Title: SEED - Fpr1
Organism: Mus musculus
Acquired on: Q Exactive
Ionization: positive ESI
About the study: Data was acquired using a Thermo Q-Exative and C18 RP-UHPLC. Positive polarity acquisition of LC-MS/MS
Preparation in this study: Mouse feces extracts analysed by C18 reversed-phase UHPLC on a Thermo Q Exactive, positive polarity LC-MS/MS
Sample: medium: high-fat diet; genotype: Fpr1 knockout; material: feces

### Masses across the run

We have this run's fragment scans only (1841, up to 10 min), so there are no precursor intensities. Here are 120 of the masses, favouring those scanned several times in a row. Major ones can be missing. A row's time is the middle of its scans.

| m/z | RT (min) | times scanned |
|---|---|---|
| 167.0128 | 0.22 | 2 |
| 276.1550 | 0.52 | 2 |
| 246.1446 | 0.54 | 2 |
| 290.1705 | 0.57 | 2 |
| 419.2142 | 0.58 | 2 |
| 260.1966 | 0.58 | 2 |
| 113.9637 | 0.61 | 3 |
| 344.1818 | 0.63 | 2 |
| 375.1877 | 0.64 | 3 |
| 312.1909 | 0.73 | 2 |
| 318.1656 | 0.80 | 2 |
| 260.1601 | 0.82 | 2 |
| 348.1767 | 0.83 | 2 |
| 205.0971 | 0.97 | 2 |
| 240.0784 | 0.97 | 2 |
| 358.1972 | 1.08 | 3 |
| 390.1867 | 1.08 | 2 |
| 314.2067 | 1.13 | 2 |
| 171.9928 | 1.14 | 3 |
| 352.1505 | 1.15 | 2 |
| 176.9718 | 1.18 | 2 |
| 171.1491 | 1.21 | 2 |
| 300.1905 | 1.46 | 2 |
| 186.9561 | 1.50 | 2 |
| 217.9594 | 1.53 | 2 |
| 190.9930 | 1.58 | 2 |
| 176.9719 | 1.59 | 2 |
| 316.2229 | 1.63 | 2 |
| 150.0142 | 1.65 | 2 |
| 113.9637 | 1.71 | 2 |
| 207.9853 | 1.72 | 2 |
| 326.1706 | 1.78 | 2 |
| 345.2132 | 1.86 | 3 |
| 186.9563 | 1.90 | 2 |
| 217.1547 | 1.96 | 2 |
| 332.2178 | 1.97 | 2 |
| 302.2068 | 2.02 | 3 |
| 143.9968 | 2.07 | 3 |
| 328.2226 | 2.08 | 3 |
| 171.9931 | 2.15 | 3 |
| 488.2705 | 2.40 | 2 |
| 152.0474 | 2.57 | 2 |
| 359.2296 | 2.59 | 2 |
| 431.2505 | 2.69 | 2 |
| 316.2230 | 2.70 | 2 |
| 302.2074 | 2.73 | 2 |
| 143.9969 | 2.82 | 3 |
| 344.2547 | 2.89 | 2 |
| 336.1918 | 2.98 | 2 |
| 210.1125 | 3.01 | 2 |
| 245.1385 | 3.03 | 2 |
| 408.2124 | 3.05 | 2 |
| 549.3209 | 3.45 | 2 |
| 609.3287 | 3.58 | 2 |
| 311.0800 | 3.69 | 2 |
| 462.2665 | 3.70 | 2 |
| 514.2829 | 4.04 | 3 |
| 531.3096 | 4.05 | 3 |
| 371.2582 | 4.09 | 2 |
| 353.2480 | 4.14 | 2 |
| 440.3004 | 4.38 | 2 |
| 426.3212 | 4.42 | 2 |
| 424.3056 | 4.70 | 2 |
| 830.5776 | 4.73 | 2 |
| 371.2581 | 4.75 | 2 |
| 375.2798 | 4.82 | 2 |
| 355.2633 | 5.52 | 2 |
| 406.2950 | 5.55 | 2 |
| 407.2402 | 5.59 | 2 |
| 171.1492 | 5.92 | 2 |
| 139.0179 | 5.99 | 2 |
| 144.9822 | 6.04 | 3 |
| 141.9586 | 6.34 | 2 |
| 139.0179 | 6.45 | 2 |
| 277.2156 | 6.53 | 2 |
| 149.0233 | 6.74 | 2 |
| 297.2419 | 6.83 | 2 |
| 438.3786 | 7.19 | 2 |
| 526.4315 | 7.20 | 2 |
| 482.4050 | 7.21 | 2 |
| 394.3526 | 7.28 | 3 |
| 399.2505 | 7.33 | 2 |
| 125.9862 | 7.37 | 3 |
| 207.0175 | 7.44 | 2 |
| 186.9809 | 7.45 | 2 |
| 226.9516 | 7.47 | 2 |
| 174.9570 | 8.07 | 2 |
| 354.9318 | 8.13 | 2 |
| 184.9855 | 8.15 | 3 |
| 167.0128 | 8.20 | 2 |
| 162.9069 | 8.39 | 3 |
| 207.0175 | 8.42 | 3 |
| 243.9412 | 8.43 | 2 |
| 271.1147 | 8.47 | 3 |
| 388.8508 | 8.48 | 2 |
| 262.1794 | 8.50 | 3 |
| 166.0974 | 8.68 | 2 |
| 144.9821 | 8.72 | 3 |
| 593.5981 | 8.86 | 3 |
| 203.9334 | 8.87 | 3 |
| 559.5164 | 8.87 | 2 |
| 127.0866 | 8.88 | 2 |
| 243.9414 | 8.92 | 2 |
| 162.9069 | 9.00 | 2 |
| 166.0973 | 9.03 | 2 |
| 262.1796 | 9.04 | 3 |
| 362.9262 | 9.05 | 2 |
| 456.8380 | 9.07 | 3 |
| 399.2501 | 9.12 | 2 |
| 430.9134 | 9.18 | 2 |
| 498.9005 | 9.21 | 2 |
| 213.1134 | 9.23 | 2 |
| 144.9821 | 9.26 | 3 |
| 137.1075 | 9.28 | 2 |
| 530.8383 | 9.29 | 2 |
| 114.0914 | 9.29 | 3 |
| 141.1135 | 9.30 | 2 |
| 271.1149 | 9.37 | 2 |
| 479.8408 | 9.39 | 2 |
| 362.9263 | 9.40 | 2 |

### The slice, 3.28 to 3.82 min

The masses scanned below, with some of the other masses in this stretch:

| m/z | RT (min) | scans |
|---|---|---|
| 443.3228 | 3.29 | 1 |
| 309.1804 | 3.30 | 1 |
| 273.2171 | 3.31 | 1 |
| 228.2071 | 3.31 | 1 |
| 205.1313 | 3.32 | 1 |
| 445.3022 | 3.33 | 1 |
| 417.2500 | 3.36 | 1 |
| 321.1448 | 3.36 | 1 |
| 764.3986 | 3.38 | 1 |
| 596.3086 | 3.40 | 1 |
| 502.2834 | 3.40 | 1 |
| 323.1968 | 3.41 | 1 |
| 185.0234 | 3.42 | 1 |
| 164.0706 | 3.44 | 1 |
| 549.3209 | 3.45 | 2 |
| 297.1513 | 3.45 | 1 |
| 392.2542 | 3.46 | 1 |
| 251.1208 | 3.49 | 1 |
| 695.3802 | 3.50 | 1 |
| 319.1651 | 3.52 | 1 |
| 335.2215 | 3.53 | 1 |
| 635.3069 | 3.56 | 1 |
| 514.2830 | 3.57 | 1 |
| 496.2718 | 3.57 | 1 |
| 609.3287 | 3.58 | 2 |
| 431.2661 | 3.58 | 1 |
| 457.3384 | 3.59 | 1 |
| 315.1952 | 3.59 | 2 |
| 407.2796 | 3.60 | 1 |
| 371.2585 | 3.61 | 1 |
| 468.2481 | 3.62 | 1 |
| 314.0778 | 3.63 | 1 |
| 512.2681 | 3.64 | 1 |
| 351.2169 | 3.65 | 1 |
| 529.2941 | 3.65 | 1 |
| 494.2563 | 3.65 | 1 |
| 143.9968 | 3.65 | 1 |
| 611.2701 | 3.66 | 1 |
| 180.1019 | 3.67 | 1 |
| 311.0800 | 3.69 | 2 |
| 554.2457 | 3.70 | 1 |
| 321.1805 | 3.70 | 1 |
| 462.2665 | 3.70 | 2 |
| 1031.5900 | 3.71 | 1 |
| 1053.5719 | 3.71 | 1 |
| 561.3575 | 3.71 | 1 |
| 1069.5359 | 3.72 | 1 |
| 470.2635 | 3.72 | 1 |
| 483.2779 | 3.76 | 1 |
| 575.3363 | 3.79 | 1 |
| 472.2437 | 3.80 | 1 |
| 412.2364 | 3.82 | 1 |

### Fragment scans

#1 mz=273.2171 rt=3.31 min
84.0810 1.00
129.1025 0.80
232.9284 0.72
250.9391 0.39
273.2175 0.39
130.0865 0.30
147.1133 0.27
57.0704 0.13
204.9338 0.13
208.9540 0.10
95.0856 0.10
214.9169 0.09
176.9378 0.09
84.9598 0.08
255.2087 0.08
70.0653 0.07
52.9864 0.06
Likely formula C14H28N2O3 ([M+H]+, ion C14H29N2O3+). Likely class: Carboxylic acids and derivatives.
Peaks: 57.0704 C4H9+; 70.0653 C4H8N+; 84.0810 C5H10N+ (loss of C9H19NO3); 95.0856 C7H11+ (loss of C7H18N2O3); 129.1025 C6H13N2O+ (loss of C8H16O2); 130.0865 C6H12NO2+ (loss of C8H17NO); 147.1133 C6H15N2O2+ (loss of C8H14O); 273.2175 C14H29N2O3+ (precursor)
Structure candidates for C14H28N2O3 [M+H]+, most likely first: N(6)-(Octanoyl)lysine, CCCCCCCC(=O)NCCCCC(N)C(=O)O: 0.28; Lys-C8:0, CCCCCCCC(=O)NC(CCCCN)C(=O)O: 0.22; something else: 0.50

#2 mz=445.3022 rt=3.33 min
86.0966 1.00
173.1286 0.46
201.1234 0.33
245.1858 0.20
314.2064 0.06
Likely formula C21H40N4O6 ([M+H]+, ion C21H41N4O6+).
Peaks: 86.0966 C5H12N+; 173.1286 C8H17N2O2+; 201.1234 C9H17N2O3+; 245.1858 C12H25N2O3+; 314.2064 C15H28N3O4+ (loss of C6H13NO2)

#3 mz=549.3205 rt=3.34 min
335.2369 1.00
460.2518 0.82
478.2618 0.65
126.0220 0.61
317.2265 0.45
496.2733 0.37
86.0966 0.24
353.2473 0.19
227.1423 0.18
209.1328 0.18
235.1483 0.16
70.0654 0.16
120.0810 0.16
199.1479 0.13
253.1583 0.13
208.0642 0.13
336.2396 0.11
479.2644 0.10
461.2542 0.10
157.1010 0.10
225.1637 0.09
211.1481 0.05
Composition C26H49N2O8S+; not identified further. This ion alone may not settle the call.
Peaks: 70.0654 C4H8N+; 86.0966 C5H12N+; 120.0810 C8H10N+; 126.0220 C2H8NO3S+; 157.1010 C12H13+; 199.1479 C15H19+; 208.0642 C7H14NO4S+; 211.1481 C16H19+; 225.1637 C17H21+; 227.1423 C16H19O+; 317.2265 C16H33N2O2S+; 460.2518 C26H38NO4S+; 478.2618 C26H40NO5S+; 496.2733 C26H42NO6S+ (loss of 2 H2O + NH3)

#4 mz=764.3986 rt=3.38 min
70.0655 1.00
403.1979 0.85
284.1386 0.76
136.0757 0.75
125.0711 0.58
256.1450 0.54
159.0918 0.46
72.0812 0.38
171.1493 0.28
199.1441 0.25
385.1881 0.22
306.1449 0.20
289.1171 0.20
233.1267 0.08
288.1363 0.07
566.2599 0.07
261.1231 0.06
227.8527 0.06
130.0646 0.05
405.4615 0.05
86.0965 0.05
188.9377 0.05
Likely CC(C)C(N)C(=O)NC(C(=O)NC(Cc1ccc(O)cc1)C(=O)N1CCCC1C(=O)NC(Cc1c[nH]c2ccccc12)C(=O)NC(C(=O)O)C(C)O)C(C)C or a close isomer (C39H53N7O9, [M+H]+). Likely class: Polypeptides.
Peaks: 70.0655 C4H8N+; 72.0812 C4H10N+; 86.0965 C5H12N+; 125.0711 C6H9N2O+; 130.0646 C9H8N+; 136.0757 C8H10NO+; 159.0918 C10H11N2+; 171.1493 C9H19N2O+; 199.1441 C10H19N2O2+; 256.1450 C15H18N3O+; 261.1231 C14H17N2O3+; 284.1386 C16H18N3O2+; 289.1171 C13H15N5O3+•; 306.1449 C15H20N3O4+; 385.1881 C20H25N4O4+; 566.2599 C29H36N5O7+ (loss of C10H18N2O2)

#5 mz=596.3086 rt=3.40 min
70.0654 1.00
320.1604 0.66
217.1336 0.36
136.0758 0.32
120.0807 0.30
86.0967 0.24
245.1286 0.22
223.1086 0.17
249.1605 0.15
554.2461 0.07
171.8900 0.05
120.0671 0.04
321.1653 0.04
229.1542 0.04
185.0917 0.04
Likely formula C31H41N5O7 ([M+H]+, ion C31H42N5O7+). Likely class: Polypeptides.
Peaks: 70.0654 C4H8N+; 86.0967 C5H12N+; 120.0807 C8H10N+; 136.0758 C8H10NO+; 185.0917 C8H13N2O3+; 217.1336 C13H17N2O+; 223.1086 C11H15N2O3+; 229.1542 C11H21N2O3+; 245.1286 C14H17N2O2+; 249.1605 C14H21N2O2+; 320.1604 C16H22N3O4+
Structure candidates for C31H41N5O7 [M+H]+, most likely first: CCC(C)C(NC(=O)C(N)Cc1ccc(O)cc1)C(=O)N1CCCC1C(=O)NC(Cc1ccccc1)C(=O)NCC(=O)O (in silico): 0.16; CC(C)CC(NC(=O)C(N)Cc1ccc(O)cc1)C(=O)N1CCCC1C(=O)NC(Cc1ccccc1)C(=O)NCC(=O)O (in silico): 0.03; something else: 0.81

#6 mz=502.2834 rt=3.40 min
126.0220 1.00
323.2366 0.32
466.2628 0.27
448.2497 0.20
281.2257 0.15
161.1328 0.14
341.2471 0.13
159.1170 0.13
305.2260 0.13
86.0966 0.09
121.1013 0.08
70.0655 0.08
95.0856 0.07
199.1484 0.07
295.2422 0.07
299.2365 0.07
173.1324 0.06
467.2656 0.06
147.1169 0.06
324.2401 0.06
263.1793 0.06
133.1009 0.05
Likely formula C25H43NO7S ([M+H]+, ion C25H44NO7S+). Likely class: Steroids and steroid derivatives.
Peaks: 70.0655 C4H8N+; 86.0966 C5H12N+; 95.0856 C7H11+; 121.1013 C9H13+; 126.0220 C2H8NO3S+; 133.1009 C10H13+; 147.1169 C11H15+; 159.1170 C12H15+; 161.1328 C12H17+; 173.1324 C13H17+; 199.1484 C15H19+; 263.1793 C20H23+; 295.2422 C22H31+; 299.2365 C21H31O+; 305.2260 C23H29+; 323.2366 C23H31O+; 341.2471 C23H33O2+; 466.2628 C25H40NO5S+ (loss of 2 H2O)
Structure candidates for C25H43NO7S [M+H]+, most likely first: CC(CC(=O)NCCS(=O)(=O)O)C1CCC2C3C(O)C(O)C4CC(O)CCC4(C)C3CCC12C (in silico): 0.13; CC(CC(=O)NCCS(=O)(=O)O)C1CCC2C3C(O)CC4CC(O)CCC4(C)C3CC(O)C12C: 0.06; CC12CCC(O)CC1CC(O)C1C2CCC2(C)C(C(CO)CC(=O)NCCS(=O)(=O)O)CCC12 (in silico): 0.03; something else: 0.78

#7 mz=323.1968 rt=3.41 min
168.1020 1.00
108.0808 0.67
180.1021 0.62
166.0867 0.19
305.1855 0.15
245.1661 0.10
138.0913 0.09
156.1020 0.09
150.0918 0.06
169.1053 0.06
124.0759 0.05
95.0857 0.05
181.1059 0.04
Best ion formula, uncertain: C17H27N2O4+.
Peaks: 95.0857 C7H11+; 108.0808 C7H10N+; 124.0759 C7H10NO+ (loss of C10H17NO3); 138.0913 C8H12NO+ (loss of C9H15NO3); 150.0918 C9H12NO+ (loss of C8H15NO3); 156.1020 C8H14NO2+ (loss of C9H13NO2); 166.0867 C9H12NO2+ (loss of C8H15NO2); 168.1020 C9H14NO2+ (loss of C8H13NO2); 180.1021 C10H14NO2+ (loss of C7H13NO2); 305.1855 C17H25N2O3+ (loss of H2O)

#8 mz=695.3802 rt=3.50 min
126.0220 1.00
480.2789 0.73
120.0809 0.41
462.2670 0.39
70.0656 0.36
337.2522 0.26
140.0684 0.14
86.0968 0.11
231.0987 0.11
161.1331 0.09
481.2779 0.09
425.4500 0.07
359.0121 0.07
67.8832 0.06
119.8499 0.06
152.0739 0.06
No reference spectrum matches. Formula: undetermined. Small ions: 161.1331 C12H17+, 120.0809 C8H10N+, 86.0968 C5H12N+, 70.0656 C4H8N+. Often a marker: 120.0809 (phenylalanine immonium), 70.0656 (proline immonium); isomers are possible.

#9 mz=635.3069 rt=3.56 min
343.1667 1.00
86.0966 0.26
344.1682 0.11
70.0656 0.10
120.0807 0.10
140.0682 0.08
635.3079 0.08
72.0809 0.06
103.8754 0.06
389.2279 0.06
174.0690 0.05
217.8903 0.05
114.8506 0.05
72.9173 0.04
Best ion formula, uncertain: C34H43N4O8+.
Peaks: 70.0656 C4H8N+; 72.0809 C4H10N+; 86.0966 C5H12N+; 120.0807 C8H10N+; 343.1667 C19H23N2O4+; 635.3079 C34H43N4O8+ (precursor)

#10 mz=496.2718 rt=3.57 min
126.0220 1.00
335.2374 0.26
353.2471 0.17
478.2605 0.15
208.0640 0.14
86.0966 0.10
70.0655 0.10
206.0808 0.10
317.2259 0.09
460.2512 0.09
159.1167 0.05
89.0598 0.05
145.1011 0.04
Composition C26H42NO6S+; not identified further. Likely class: Steroids and steroid derivatives.
Peaks: 70.0655 C4H8N+; 86.0966 C5H12N+; 126.0220 C2H8NO3S+; 145.1011 C11H13+; 159.1167 C12H15+; 206.0808 C11H12NO3+; 208.0640 C7H14NO4S+; 317.2259 C24H29+; 335.2374 C24H31O+; 353.2471 C24H33O2+; 460.2512 C26H38NO4S+ (loss of 2 H2O)

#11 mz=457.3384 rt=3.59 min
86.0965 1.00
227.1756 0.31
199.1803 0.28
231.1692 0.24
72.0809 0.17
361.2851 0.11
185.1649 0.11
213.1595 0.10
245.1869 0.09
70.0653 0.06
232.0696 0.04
Likely formula C23H44N4O5 ([M+H]+, ion C23H45N4O5+).
Peaks: 70.0653 C4H8N+; 72.0809 C4H10N+; 86.0965 C5H12N+; 185.1649 C10H21N2O+; 199.1803 C11H23N2O+; 213.1595 C11H21N2O2+; 227.1756 C12H23N2O2+; 245.1869 C12H25N2O3+; 361.2851 C22H37N2O2+

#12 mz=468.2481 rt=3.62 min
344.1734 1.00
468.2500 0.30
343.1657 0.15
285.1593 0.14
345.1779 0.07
Composition C26H34N3O5+; not identified further. May be an in-source fragment.
Peaks: 285.1593 C17H21N2O2+ (loss of C9H13NO3); 343.1657 C19H23N2O4+ (loss of C7H11NO); 344.1734 C19H24N2O4+•; 468.2500 C26H34N3O5+ (precursor)

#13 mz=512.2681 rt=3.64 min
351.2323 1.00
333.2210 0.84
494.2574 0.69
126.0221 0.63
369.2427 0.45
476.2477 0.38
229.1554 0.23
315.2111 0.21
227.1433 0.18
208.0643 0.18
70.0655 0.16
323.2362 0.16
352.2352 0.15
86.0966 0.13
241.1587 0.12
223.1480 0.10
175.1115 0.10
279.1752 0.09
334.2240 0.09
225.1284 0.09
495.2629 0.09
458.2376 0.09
Likely formula C26H41NO7S ([M+H]+, ion C26H42NO7S+). Likely class: Steroids and steroid derivatives.
Peaks: 70.0655 C4H8N+; 86.0966 C5H12N+; 126.0221 C2H8NO3S+; 175.1115 C12H15O+; 208.0643 C7H14NO4S+; 223.1480 C17H19+; 225.1284 C16H17O+; 227.1433 C16H19O+; 241.1587 C17H21O+; 279.1752 C20H23O+; 315.2111 C24H27+; 323.2362 C23H31O+; 333.2210 C24H29O+; 351.2323 C24H31O2+; 369.2427 C24H33O3+; 458.2376 C26H36NO4S+ (loss of 3 H2O); 476.2477 C26H38NO5S+ (loss of 2 H2O); 494.2574 C26H40NO6S+ (loss of H2O)

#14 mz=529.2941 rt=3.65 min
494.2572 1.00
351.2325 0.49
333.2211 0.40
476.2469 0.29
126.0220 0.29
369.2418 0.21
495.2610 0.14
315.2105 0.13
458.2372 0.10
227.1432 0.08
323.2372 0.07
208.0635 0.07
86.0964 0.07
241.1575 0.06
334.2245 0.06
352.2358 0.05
Comes out with scan 13, and the two masses fit one molecule, C26H41NO7S, as [M+H]+ there and [M+NH4]+ here. The ion is then C26H45N2O7S+.
Peaks: 86.0964 C5H12N+; 126.0220 C2H8NO3S+; 208.0635 C7H14NO4S+; 227.1432 C16H19O+; 458.2372 C26H36NO4S+; 476.2469 C26H38NO5S+ (loss of 2 H2O + NH3); 494.2572 C26H40NO6S+ (loss of H2O + NH3)

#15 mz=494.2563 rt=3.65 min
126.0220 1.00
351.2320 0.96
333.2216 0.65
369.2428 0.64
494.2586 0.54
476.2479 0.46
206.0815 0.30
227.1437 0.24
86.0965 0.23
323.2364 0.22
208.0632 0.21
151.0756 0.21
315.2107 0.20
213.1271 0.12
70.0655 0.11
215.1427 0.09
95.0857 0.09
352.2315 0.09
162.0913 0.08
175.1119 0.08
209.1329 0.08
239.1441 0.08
Elutes with scan 13, and together they fit one molecule, C26H41NO7S, as [M+H]+ there and [M+H-H2O]+ here. So this ion is probably C26H40NO6S+.
Peaks: 70.0655 C4H8N+; 86.0965 C5H12N+; 95.0857 C7H11+; 126.0220 C2H8NO3S+; 151.0756 C9H11O2+; 162.0913 C10H12NO+; 175.1119 C12H15O+; 206.0815 C11H12NO3+; 208.0632 C7H14NO4S+; 209.1329 C16H17+; 213.1271 C15H17O+; 215.1427 C15H19O+; 227.1437 C16H19O+; 239.1441 C17H19O+; 315.2107 C24H27+; 323.2364 C23H31O+ (loss of C3H9NO5S); 333.2216 C24H29O+; 351.2320 C24H31O2+; 352.2315 C20H34NO2S+ (loss of C6H6O4); 369.2428 C24H33O3+ (loss of C2H7NO3S); 476.2479 C26H38NO5S+ (loss of H2O); 494.2586 C26H40NO6S+ (precursor)

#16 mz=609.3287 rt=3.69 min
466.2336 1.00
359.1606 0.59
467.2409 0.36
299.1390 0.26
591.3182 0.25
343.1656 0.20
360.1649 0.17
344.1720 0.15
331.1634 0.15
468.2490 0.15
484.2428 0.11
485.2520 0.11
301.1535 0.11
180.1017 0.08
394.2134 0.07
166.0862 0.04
Likely formula C33H44N4O7 ([M+H]+, ion C33H45N4O7+).
Peaks: 166.0862 C9H12NO2+; 180.1017 C10H14NO2+; 299.1390 C17H19N2O3+; 331.1634 C15H25NO7+•; 343.1656 C19H23N2O4+; 344.1720 C19H24N2O4+•; 359.1606 C19H23N2O5+; 394.2134 C23H28N3O3+; 466.2336 C26H32N3O5+ (loss of C7H13NO2); 467.2409 C26H33N3O5+•; 468.2490 C26H34N3O5+ (loss of C7H11NO2); 484.2428 C26H34N3O6+ (loss of C7H11NO); 591.3182 C33H43N4O6+ (loss of H2O)

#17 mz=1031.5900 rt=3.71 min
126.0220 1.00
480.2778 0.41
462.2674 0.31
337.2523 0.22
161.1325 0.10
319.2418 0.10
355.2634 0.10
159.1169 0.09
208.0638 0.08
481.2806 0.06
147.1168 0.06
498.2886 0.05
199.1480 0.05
Composition C52H91N2O14S2+; not identified further. Likely class: Steroids and steroid derivatives.
Peaks: 126.0220 C2H8NO3S+; 147.1168 C11H15+; 159.1169 C12H15+; 161.1325 C12H17+; 199.1480 C15H19+; 208.0638 C7H14NO4S+; 355.2634 C24H35O2+; 462.2674 C26H40NO4S+; 480.2778 C26H42NO5S+; 498.2886 C26H44NO6S+

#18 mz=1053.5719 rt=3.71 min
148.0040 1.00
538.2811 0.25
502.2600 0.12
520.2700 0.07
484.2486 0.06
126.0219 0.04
Composition C52H90N2NaO14S2+; not identified further.
Peaks: 126.0219 C2H8NO3S+
Structure candidates for C26H45NO7S [2M+Na]+, most likely first: taurohyocholic acid, CC(CCC(=O)NCCS(=O)(=O)O)C1CCC2C3C(O)C(O)C4CC(O)CCC4(C)C3CCC12C: 0.13; Taurocholic acid, CC(CCC(=O)NCCS(=O)(=O)O)C1CCC2C3C(O)CC4CC(O)CCC4(C)C3CC(O)C12C: 0.07; something else: 0.80

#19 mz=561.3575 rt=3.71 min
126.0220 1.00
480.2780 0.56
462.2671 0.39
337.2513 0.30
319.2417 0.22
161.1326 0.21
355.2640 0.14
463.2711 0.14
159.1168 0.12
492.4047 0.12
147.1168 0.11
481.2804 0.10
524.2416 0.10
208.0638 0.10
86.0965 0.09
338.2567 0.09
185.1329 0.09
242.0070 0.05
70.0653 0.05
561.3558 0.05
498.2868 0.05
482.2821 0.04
Best ion formula, uncertain: C28H53N2O7S+.
Peaks: 70.0653 C4H8N+; 86.0965 C5H12N+; 126.0220 C2H8NO3S+; 147.1168 C11H15+; 159.1168 C12H15+; 161.1326 C12H17+; 185.1329 C14H17+; 208.0638 C7H14NO4S+; 319.2417 C16H35N2O2S+; 337.2513 C16H37N2O3S+; 462.2671 C26H40NO4S+; 480.2780 C26H42NO5S+; 498.2868 C26H44NO6S+; 561.3558 C28H53N2O7S+ (precursor)
Structure candidates for C28H49NO7S [M+NH4]+, most likely first: CCC1C(O)C2C3CCC(C(C)CCC(=O)NCCS(=O)(=O)O)C3(C)CC(O)C2C2(C)CCC(O)CC12: 0.10; COC1(OC)CCC2(C)C(CC(O)C3C2CCC2(C)C(C(C)CCC(=O)NCCS(=O)(=O)O)CCC32)C1 (in silico): 0.06; something else: 0.84

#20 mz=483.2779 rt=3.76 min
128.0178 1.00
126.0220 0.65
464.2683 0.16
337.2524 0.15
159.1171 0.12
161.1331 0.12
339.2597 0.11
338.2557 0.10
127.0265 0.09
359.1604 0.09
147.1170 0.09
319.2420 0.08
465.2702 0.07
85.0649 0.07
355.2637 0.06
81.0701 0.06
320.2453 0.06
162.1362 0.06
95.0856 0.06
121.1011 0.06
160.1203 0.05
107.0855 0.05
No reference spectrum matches. Formula: undetermined. Small ions: 161.1331 C12H17+, 159.1171 C12H15+, 147.1170 C11H15+, 121.1011 C9H13+, 107.0855 C8H11+, 95.0856 C7H11+, 85.0649 C5H9O+, 81.0701 C6H9+.

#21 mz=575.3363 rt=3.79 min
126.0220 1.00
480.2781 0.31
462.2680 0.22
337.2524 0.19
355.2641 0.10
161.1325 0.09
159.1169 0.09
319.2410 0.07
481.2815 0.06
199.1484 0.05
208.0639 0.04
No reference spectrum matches. Formula: undetermined. Small ions: 161.1325 C12H17+, 159.1169 C12H15+.

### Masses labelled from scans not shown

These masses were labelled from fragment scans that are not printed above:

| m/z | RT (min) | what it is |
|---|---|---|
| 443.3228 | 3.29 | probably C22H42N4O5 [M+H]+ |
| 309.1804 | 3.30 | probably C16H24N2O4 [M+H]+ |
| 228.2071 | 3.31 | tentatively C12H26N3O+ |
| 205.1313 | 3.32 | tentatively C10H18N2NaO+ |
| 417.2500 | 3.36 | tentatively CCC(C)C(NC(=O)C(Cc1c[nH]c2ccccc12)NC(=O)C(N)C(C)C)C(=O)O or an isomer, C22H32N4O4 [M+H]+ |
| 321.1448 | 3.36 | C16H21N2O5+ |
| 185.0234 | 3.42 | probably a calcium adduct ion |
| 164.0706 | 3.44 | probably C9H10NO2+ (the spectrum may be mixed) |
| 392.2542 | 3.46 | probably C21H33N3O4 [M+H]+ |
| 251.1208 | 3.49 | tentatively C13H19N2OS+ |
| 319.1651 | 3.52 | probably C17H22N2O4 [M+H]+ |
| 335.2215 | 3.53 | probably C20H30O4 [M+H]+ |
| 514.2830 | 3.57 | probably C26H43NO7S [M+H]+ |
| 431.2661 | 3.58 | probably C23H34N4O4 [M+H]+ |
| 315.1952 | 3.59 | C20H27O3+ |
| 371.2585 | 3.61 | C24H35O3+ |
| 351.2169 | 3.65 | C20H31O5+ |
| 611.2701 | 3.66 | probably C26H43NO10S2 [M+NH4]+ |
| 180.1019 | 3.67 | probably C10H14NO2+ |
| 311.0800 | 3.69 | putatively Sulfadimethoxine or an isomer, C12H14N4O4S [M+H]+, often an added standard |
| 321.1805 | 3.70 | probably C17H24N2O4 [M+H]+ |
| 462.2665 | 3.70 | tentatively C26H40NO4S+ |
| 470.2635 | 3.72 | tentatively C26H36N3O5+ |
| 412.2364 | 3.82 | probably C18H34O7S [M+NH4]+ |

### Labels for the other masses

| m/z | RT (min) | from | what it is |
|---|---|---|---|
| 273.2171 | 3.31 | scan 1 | probably C14H28N2O3 [M+H]+ |
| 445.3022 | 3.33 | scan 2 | probably C21H40N4O6 [M+H]+ |
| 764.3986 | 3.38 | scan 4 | likely CC(C)C(N)C(=O)NC(C(=O)NC(Cc1ccc(O)cc1)C(=O)N1CCCC1C(=O)NC(Cc1c[nH]c2ccccc12)C(=O)NC(C(=O)O)C(C)O)C(C)C or an isomer, C39H53N7O9 [M+H]+ |
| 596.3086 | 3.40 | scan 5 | probably C31H41N5O7 [M+H]+ |
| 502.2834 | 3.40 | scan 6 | probably C25H43NO7S [M+H]+ |
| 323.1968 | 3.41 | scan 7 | tentatively C17H27N2O4+ |
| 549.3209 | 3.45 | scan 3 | probably C26H49N2O8S+ |
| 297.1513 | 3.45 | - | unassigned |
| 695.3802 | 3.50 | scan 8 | unassigned |
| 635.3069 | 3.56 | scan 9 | tentatively C34H43N4O8+ |
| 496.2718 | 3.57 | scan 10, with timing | probably [M+H-H2O]+ of the molecule that gives 514.2830 (C26H43NO7S) |
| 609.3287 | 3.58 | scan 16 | probably C33H44N4O7 [M+H]+ |
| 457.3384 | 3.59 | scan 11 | probably C23H44N4O5 [M+H]+ |
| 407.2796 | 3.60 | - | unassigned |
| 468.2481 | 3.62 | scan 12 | probably C26H34N3O5+ |
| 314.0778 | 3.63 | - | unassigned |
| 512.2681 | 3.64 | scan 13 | probably C26H41NO7S [M+H]+ |
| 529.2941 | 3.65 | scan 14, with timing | probably [M+NH4]+ of the molecule that gives 512.2681 (C26H41NO7S) |
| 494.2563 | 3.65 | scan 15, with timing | probably [M+H-H2O]+ of the molecule that gives 512.2681 (C26H41NO7S) |
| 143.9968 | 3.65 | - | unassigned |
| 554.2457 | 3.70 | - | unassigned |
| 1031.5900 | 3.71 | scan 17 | C52H91N2O14S2+ |
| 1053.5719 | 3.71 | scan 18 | C52H90N2NaO14S2+ |
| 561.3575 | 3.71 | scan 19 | tentatively C28H53N2O7S+ |
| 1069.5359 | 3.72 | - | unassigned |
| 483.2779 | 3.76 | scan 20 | unassigned |
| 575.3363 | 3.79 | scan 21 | unassigned |
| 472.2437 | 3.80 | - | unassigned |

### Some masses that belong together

- At 3.57 min, 2 masses probably come from one molecule, C26H43NO7S: 514.2830 [M+H]+ and 496.2718 [M+H-H2O]+.
- At 3.64 min, 3 masses probably come from one molecule, C26H41NO7S: 512.2681 [M+H]+, 529.2941 [M+NH4]+ and 494.2563 [M+H-H2O]+.